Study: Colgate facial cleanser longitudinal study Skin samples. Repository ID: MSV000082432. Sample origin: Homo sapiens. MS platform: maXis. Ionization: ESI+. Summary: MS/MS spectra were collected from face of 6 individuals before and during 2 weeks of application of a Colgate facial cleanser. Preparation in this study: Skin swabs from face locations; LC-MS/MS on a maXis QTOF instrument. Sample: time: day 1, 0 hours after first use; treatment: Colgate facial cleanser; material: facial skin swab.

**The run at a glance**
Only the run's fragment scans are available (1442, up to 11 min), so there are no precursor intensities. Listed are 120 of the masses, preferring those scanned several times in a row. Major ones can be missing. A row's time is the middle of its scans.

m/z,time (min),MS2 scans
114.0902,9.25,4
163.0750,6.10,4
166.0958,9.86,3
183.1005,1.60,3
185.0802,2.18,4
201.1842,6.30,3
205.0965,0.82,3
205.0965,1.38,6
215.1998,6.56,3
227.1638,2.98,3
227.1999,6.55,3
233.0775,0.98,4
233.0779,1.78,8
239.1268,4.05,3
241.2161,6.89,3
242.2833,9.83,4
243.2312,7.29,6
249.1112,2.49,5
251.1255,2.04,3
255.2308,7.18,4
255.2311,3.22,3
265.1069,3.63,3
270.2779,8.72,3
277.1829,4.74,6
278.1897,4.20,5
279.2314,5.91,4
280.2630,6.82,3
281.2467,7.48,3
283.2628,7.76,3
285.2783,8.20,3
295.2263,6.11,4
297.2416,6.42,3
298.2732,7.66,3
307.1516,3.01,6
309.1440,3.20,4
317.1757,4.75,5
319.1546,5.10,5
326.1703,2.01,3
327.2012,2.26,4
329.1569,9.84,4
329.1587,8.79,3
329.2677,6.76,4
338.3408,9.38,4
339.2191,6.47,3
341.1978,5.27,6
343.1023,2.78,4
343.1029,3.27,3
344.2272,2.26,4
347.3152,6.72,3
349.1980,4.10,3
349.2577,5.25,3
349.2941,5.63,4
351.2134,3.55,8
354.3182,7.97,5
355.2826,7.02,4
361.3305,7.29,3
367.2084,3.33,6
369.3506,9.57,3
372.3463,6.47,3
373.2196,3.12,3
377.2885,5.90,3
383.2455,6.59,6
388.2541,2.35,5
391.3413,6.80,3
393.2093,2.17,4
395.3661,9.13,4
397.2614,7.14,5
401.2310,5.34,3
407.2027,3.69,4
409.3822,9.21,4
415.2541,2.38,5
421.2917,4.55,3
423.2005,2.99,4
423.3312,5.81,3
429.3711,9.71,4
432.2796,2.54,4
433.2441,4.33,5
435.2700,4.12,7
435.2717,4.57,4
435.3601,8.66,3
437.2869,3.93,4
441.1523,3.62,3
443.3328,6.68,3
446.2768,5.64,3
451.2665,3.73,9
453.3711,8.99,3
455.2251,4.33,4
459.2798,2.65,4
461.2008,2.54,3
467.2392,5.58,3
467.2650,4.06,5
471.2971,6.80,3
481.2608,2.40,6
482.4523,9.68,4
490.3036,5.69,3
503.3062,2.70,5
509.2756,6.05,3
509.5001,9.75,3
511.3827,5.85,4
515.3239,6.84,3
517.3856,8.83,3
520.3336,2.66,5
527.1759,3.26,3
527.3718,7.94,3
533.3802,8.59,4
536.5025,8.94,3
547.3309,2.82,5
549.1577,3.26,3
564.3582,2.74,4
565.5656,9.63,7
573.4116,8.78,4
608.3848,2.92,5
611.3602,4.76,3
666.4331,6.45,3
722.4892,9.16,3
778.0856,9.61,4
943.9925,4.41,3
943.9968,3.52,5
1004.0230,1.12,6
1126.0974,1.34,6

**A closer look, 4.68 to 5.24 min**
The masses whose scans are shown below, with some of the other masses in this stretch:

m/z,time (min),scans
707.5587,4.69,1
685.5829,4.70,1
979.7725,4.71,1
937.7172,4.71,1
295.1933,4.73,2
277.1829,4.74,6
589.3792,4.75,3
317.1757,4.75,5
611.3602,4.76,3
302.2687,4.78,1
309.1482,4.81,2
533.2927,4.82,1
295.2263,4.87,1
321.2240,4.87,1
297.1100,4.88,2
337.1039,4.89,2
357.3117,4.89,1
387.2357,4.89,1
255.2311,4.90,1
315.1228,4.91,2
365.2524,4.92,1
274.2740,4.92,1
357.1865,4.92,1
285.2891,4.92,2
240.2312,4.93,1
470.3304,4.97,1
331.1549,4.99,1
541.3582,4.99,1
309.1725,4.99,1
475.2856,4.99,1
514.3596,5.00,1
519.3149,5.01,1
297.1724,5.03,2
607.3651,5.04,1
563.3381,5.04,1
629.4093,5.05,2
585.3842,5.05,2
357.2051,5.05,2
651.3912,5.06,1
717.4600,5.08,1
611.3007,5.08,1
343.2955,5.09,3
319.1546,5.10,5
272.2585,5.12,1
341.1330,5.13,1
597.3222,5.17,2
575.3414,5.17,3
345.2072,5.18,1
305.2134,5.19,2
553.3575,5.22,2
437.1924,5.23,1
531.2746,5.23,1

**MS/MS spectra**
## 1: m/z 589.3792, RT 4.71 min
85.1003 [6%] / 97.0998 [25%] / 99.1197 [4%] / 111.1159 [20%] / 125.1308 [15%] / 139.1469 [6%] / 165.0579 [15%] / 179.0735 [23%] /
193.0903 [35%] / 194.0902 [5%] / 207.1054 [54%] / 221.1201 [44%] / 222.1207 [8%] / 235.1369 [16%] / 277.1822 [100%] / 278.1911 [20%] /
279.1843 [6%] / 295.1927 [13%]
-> The ion is C28H61O8S2+.
Peak assignments:
- 295.1927 = C14H31O4S+
- 277.1822 = C14H29O3S+
- 235.1369 = C11H23O3S+
- 221.1201 = C10H21O3S+
- 207.1054 = C9H19O3S+
- 193.0903 = C8H17O3S+
- 179.0735 = C7H15O3S+
- 165.0579 = C6H13O3S+
- 139.1469 = C10H19+
- 111.1159 = C8H15+
- 97.0998 = C7H13+
- 85.1003 = C6H13+

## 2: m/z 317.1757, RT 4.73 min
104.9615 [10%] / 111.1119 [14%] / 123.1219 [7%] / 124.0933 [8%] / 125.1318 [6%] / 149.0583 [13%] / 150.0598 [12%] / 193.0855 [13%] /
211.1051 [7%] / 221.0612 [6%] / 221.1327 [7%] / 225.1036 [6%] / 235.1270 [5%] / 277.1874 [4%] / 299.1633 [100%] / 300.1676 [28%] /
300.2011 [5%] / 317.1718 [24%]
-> Best ion formula, uncertain: C19H25O4+. This scan alone may not settle the call.
Peak assignments:
- 317.1718 = precursor
- 299.1633 = C19H23O3+ loss of H2O
- 221.1327 = C17H17+
- 193.0855 = C11H13O3+
- 149.0583 = C9H9O2+
- 125.1318 = C9H17+

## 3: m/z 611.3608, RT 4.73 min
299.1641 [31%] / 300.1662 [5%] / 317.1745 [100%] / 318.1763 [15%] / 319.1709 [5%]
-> Best ion formula, uncertain: C28H60NaO8S2+.

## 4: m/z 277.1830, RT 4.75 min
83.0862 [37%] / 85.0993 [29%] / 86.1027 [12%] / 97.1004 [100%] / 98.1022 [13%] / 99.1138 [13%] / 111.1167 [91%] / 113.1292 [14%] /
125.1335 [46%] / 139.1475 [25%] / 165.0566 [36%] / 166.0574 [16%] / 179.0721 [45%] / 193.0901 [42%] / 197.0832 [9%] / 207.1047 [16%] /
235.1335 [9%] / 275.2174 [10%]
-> The ion is C14H29O3S+.
Peak assignments:
- 207.1047 = C9H19O3S+ loss of C5H10
- 193.0901 = C8H17O3S+ loss of C6H12
- 179.0721 = C7H15O3S+ loss of C7H14
- 165.0566 = C6H13O3S+
- 139.1475 = C10H19+
- 125.1335 = C9H17+
- 111.1167 = C8H15+
- 97.1004 = C7H13+
- 83.0862 = C6H11+

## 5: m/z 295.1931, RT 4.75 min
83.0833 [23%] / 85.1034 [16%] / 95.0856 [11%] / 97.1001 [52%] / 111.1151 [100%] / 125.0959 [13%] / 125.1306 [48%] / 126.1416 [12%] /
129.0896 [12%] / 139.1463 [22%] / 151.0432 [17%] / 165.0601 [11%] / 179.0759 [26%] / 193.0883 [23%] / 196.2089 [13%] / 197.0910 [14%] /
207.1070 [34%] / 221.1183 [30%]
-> Best ion formula, uncertain: C14H31O4S+. This scan alone may not settle the call. Much of the strong signal is not assigned to this ion.

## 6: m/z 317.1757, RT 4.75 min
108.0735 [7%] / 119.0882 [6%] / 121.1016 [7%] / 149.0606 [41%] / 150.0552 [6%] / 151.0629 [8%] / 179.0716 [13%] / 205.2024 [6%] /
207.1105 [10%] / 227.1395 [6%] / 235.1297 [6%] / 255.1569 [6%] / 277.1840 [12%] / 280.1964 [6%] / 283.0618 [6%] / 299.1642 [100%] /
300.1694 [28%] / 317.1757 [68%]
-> The ion is C19H25O4+. This scan alone may not settle the call.
Ranked candidates for C19H24O4 [M+H]+:
- C=C(C)C1CC(C)=CC1c1c(O)cc(CCC)c(C(=O)O)c1O, p=0.21
- none of these, p=0.79
Peak assignments:
- 317.1757 = precursor
- 299.1642 = C19H23O3+ loss of H2O
- 149.0606 = C9H9O2+
- 121.1016 = C9H13+

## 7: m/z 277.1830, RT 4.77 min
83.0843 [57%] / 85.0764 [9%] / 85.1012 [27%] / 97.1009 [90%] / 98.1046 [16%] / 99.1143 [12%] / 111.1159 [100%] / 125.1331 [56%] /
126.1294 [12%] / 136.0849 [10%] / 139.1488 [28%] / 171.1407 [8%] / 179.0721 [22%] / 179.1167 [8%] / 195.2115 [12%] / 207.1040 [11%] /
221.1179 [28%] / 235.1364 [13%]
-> The ion is C14H29O3S+.
Peak assignments:
- 235.1364 = C11H23O3S+ loss of C3H6
- 207.1040 = C9H19O3S+ loss of C5H10
- 195.2115 = C14H27+ loss of H2O3S
- 179.0721 = C7H15O3S+ loss of C7H14
- 139.1488 = C10H19+
- 125.1331 = C9H17+
- 111.1159 = C8H15+
- 97.1009 = C7H13+
- 85.1012 = C6H13+
- 83.0843 = C6H11+

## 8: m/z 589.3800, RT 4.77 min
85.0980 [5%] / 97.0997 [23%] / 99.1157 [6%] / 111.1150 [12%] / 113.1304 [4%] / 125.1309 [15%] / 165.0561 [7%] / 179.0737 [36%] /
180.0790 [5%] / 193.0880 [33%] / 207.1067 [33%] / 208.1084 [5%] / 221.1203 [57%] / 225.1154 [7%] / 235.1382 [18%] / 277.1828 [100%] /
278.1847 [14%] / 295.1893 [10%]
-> The ion is C28H61O8S2+.
Peak assignments:
- 295.1893 = C17H27O4+
- 277.1828 = C14H29O3S+
- 225.1154 = C9H21O4S+
- 221.1203 = C10H21O3S+
- 193.0880 = C8H17O3S+
- 179.0737 = C7H15O3S+
- 99.1157 = C7H15+
- 97.0997 = C7H13+

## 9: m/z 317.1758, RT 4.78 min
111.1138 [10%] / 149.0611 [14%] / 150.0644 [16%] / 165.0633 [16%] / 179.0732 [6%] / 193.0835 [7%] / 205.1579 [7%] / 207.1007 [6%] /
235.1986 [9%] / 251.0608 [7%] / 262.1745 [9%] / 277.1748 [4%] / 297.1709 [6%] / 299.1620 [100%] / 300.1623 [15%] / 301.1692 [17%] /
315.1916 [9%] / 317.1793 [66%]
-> Formula candidates: C19H25O4+ 0.36.

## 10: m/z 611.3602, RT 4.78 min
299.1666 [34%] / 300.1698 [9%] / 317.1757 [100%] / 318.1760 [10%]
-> Best ion formula, uncertain: C28H60NaO8S2+.

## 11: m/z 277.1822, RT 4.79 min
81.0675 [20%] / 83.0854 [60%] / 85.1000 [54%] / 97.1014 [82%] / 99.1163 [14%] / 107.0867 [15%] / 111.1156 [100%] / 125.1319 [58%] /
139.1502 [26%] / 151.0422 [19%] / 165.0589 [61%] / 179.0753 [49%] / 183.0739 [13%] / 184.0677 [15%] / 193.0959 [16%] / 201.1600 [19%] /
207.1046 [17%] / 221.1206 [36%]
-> The ion is C14H29O3S+.
Peak assignments:
- 221.1206 = C10H21O3S+ loss of C4H8
- 207.1046 = C9H19O3S+ loss of C5H10
- 165.0589 = C6H13O3S+
- 151.0422 = C5H11O3S+
- 125.1319 = C9H17+
- 111.1156 = C8H15+
- 99.1163 = C7H15+
- 97.1014 = C7H13+
- 85.1000 = C6H13+
- 83.0854 = C6H11+

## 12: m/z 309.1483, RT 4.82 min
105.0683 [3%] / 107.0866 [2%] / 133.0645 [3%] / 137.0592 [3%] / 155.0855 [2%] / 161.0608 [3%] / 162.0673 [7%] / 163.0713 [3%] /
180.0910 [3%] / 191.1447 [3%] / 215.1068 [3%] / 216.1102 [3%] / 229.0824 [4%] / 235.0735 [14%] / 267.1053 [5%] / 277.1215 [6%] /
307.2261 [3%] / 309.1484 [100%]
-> Best ion formula, uncertain: C20H21O3+.

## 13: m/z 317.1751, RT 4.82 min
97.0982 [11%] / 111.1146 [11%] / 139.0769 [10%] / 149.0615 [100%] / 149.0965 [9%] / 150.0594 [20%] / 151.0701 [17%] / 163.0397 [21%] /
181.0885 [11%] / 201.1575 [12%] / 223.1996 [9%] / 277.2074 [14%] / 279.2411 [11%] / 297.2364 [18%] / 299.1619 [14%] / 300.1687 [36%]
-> Best ion formula, uncertain: C19H25O4+. This scan alone may not settle the call. Much of the strong signal is not assigned to this ion.

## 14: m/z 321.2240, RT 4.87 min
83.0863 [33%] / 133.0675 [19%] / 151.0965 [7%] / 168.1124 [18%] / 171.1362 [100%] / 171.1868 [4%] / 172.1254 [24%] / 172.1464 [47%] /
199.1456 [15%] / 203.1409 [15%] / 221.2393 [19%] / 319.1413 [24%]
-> The ion is C16H33O6+. This scan alone may not settle the call. Much of the strong signal is not assigned to this ion.

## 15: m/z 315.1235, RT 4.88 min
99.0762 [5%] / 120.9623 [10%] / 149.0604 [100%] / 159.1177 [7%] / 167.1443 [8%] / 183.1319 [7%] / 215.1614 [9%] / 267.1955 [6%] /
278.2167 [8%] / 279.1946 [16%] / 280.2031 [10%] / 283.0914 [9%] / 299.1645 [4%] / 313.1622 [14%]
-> Likely Diethylene glycol dibenzoate, O=C(OCCOCCOC(=O)c1ccccc1)c1ccccc1 (C18H18O5, [M+H]+). This scan alone may not settle the call.
Ranked candidates for C18H18O5 [M+H]+:
- Diethylene glycol dibenzoate, O=C(OCCOCCOC(=O)c1ccccc1)c1ccccc1, p=0.76
- none of these, p=0.24
Peak assignments:
- 159.1177 = C12H15+
- 149.0604 = C9H9O2+ (piece *CCOC(=O)c1ccccc1)

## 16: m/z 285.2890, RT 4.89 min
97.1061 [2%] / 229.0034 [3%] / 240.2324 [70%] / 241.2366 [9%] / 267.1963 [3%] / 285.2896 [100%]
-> Best ion formula, uncertain: C17H37N2O+.
Ranked candidates for C17H36N2O [M+H]+:
- N-[3-(Dimethylamino)propyl]dodecanamide, CCCCCCCCCCCC(=O)NCCCN(C)C, p=0.17
- N-[2-(dimethylamino)ethyl]tridecanamide, CCCCCCCCCCCCC(=O)NCCN(C)C, p=0.10
- N-[3-(ethylamino)propyl]dodecanamide, CCCCCCCCCCCC(=O)NCCCNCC, p=0.03
- none of these, p=0.70
Peak assignments:
- 285.2896 = precursor
- 240.2324 = C15H30NO+ loss of C2H7N

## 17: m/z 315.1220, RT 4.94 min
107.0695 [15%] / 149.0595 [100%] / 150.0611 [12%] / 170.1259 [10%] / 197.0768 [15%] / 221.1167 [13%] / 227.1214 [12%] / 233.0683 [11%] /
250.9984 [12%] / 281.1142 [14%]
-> Best ion formula, uncertain: C18H19O5+.
Peak assignments:
- 149.0595 = C9H9O2+
- 107.0695 = C4H11O3+

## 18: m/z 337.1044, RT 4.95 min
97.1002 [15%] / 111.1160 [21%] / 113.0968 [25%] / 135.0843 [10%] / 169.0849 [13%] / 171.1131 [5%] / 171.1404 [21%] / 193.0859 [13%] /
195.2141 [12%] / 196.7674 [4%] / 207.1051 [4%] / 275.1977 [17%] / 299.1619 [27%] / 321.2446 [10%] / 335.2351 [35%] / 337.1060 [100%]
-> Best ion formula, uncertain: C18H18NaO5+. This ion alone may not settle the call.

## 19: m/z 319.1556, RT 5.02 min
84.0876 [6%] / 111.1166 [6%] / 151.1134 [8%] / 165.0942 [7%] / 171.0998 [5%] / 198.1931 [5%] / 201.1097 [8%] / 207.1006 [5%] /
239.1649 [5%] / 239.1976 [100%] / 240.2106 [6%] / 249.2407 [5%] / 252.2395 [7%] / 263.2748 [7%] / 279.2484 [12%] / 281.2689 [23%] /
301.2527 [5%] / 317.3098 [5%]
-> Precursor loses SO3 to 239.1976. Low-mass fragments fit 111.1166 C8H15+.

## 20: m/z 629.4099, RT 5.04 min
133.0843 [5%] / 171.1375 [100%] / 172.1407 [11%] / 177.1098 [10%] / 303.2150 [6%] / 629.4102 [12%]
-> Best ion formula, uncertain: C30H61O13+. This scan alone may not settle the call.
Peak assignments:
- 629.4102 = precursor
- 303.2150 = C16H31O5+
- 171.1375 = C10H19O2+

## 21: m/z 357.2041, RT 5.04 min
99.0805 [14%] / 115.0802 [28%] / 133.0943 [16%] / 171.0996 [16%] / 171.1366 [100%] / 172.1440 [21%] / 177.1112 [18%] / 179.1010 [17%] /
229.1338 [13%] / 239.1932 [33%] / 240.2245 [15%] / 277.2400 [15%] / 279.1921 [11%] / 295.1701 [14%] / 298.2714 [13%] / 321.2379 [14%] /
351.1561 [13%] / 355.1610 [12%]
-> Best ion formula, uncertain: C20H30NaO4+. This ion alone may not settle the call.

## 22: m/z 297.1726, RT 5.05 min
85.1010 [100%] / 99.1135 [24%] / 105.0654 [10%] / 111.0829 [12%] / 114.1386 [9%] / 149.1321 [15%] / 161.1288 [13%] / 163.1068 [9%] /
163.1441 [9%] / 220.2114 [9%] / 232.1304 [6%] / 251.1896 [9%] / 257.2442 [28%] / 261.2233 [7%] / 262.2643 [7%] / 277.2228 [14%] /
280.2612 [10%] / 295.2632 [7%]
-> Low-mass fragments fit 149.1321 C11H17+, 85.1010 C6H13+.

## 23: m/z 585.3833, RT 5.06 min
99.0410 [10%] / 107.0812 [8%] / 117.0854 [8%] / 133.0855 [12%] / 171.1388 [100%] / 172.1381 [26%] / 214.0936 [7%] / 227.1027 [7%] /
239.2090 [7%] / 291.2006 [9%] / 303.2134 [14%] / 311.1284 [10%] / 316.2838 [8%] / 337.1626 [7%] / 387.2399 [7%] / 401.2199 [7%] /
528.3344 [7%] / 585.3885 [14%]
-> Best ion formula, uncertain: C28H57O12+. This scan alone may not settle the call.
Ranked candidates for C28H56O12 [M+H]+:
- CCCCCCCC(=O)OCCOCCOCCOCCOCCOCCOCCOCCOCCOCCO, p=0.07
- CCCCC(CC)C(=O)OCCOCCOCCOCCOCCOCCOCCOCCOCCOCCO, p=0.04
- none of these, p=0.89
Peak assignments:
- 585.3885 = precursor
- 171.1388 = C10H19O2+
- 133.0855 = C6H13O3+

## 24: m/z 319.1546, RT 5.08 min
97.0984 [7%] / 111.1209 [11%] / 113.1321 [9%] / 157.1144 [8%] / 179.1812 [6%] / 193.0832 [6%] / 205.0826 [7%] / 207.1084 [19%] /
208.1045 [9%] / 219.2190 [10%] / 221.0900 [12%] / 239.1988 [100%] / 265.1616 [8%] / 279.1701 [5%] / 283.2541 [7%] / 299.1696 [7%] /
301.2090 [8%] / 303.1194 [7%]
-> Precursor loses SO3 to 239.1988. Low-mass fragments fit 113.1321 C8H17+.

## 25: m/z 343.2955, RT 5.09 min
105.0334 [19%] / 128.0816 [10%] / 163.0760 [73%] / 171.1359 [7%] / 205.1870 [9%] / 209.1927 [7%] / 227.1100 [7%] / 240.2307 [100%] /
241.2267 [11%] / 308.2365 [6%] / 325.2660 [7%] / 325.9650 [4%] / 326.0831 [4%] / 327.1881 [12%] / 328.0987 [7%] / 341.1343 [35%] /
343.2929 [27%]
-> Best ion formula, uncertain: C19H39N2O3+. This scan alone may not settle the call.
Peak assignments:
- 343.2929 = precursor
- 241.2267 = C14H29N2O+
- 240.2307 = C15H30NO+
- 163.0760 = C10H11O2+
- 105.0334 = C7H5O+

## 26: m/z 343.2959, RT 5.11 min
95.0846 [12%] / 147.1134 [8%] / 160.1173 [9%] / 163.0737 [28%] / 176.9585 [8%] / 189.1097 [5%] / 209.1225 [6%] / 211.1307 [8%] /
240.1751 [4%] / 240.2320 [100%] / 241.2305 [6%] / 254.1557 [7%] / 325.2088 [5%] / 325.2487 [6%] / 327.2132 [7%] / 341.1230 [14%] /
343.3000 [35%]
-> Best ion formula, uncertain: C19H39N2O3+. This scan alone may not settle the call.
Peak assignments:
- 240.2320 = C15H30NO+
- 147.1134 = C6H15N2O2+
- 95.0846 = C7H11+

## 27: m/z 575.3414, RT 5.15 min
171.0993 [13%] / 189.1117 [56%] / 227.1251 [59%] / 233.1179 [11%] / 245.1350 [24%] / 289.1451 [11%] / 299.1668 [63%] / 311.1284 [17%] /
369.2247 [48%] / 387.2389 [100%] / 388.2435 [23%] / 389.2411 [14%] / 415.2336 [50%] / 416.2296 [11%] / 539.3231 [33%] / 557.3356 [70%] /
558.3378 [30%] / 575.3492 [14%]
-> The ion is C29H51O11+. Class: Glycerolipids.
Peak assignments:
- 557.3356 = C29H49O10+ loss of H2O
- 539.3231 = C29H47O9+ loss of 2 H2O
- 415.2336 = C21H35O8+
- 387.2389 = C20H35O7+
- 369.2247 = C20H33O6+
- 311.1284 = C19H19O4+
- 289.1451 = C17H21O4+
- 233.1179 = C14H17O3+
- 189.1117 = C9H17O4+

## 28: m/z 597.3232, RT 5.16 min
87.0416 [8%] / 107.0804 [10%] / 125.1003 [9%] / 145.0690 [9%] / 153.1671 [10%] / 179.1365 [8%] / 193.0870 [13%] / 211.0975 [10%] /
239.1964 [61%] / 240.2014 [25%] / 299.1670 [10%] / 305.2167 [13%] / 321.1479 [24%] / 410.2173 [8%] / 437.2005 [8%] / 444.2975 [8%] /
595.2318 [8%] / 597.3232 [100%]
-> C29H50NaO11+; most likely C29H50O11 as [M+Na]+. No structure assigned. Class: Glycerolipids. This ion alone may not settle the call.
Peak assignments:
- 597.3232 = precursor
- 239.1964 = C13H28NaO2+
- 211.0975 = C11H15O4+
- 193.0870 = C11H13O3+

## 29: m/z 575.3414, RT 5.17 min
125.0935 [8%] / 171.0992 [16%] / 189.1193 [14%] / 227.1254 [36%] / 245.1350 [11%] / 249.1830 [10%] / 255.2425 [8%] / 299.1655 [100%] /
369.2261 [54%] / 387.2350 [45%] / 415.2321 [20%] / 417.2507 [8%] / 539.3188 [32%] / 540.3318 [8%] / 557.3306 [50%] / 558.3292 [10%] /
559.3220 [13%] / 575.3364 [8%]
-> Comes out with scan 28, and the two masses fit one molecule, C29H50O11, as [M+Na]+ there and [M+H]+ here. That would make the ion C29H51O11+.
Peak assignments:
- 575.3364 = precursor
- 557.3306 = C29H49O10+ loss of H2O
- 539.3188 = C29H47O9+ loss of 2 H2O
- 417.2507 = C21H37O8+
- 415.2321 = C21H35O8+
- 387.2350 = C20H35O7+
- 369.2261 = C20H33O6+
- 299.1655 = C19H23O3+
- 249.1830 = C16H25O2+

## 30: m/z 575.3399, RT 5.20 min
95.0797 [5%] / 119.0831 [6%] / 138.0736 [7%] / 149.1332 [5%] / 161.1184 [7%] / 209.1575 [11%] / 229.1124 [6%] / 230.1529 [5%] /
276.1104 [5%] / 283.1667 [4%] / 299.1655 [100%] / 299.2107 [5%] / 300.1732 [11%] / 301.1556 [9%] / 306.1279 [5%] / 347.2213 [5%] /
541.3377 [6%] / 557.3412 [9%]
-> Appears at about the same time as scan 28, and together they fit one molecule, C29H50O11, as [M+Na]+ there and [M+H]+ here. So this ion is probably C29H51O11+.
Peak assignments:
- 299.1655 = C19H23O3+
- 283.1667 = C19H23O2+
- 149.1332 = C11H17+

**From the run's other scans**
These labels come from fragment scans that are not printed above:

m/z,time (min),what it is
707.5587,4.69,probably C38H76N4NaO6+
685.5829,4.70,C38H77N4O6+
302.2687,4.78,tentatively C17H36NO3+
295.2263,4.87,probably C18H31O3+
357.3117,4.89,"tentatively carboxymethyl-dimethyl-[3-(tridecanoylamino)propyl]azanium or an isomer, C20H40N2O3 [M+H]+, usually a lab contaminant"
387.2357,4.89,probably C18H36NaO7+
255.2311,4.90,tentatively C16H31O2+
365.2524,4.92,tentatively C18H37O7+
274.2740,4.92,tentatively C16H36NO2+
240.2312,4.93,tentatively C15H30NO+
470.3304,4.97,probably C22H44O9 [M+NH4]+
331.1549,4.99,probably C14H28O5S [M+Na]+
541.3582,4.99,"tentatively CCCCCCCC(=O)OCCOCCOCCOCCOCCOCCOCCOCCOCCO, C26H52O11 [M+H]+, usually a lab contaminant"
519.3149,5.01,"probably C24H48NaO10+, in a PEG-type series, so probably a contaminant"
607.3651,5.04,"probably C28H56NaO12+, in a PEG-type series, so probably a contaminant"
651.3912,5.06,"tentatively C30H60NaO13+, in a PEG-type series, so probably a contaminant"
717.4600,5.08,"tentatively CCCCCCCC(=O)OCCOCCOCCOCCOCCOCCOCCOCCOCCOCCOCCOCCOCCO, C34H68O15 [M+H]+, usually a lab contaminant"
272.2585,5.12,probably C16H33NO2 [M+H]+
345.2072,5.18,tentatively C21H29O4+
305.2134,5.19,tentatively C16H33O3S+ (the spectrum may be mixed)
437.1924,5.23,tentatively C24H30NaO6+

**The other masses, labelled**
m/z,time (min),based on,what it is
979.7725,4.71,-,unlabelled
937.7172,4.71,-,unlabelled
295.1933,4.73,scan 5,tentatively C14H31O4S+ (the spectrum may be mixed)
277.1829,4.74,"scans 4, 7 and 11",C14H29O3S+
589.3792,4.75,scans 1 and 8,C28H61O8S2+
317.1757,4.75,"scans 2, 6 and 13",tentatively C19H25O4+
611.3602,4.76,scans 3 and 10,tentatively C28H60NaO8S2+
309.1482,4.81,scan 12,tentatively C20H21O3+
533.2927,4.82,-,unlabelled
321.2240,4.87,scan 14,probably C16H33O6+ (the spectrum may be mixed)
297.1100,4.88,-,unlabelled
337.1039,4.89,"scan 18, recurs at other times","tentatively C18H18NaO5+ (perhaps background, or a peak's tail)"
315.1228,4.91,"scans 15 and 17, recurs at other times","likely Diethylene glycol dibenzoate, C18H18O5 [M+H]+, usually a lab contaminant (perhaps background, or a peak's tail)"
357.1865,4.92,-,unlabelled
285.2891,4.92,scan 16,tentatively C17H37N2O+
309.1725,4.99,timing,probably [M+H]+ of the molecule that gives 331.1549 (C14H28O5S)
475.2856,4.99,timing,probably [M+Na]+ of the molecule that gives 470.3304 (C22H44O9)
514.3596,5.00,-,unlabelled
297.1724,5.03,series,"probably a PEG-type polymer or detergent, in a series 44.026 Da apart in neutral mass"
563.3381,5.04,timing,"probably [M+Na]+ of the molecule that gives 541.3582 (tentatively CCCCCCCC(=O)OCCOCCOCCOCCOCCOCCOCCOCCOCCO), usually a lab contaminant"
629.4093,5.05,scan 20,tentatively C30H61O13+
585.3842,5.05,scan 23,tentatively C28H57O12+
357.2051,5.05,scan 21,tentatively C20H30NaO4+
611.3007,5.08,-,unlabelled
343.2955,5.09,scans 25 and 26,tentatively C19H39N2O3+
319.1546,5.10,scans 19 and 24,unlabelled
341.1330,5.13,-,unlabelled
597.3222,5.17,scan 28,probably C29H50O11 [M+Na]+
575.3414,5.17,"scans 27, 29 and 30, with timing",probably [M+H]+ of the molecule that gives 597.3222 (C29H50O11)
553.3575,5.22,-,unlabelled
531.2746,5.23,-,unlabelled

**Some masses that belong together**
- At 4.97 min, 2 masses probably come from one molecule, C22H44O9: 470.3304 [M+NH4]+ and 475.2856 [M+Na]+.
- At 4.99 min, 2 masses probably come from one molecule, C14H28O5S: 331.1549 [M+Na]+ and 309.1725 [M+H]+.
- At 4.99 min, 2 masses probably come from one molecule, tentatively CCCCCCCC(=O)OCCOCCOCCOCCOCCOCCOCCOCCOCCO (C26H52O11), usually a lab contaminant: 541.3582 [M+H]+ and 563.3381 [M+Na]+.
- At 5.17 min, 2 masses probably come from one molecule, C29H50O11: 597.3222 [M+Na]+ and 575.3414 [M+H]+.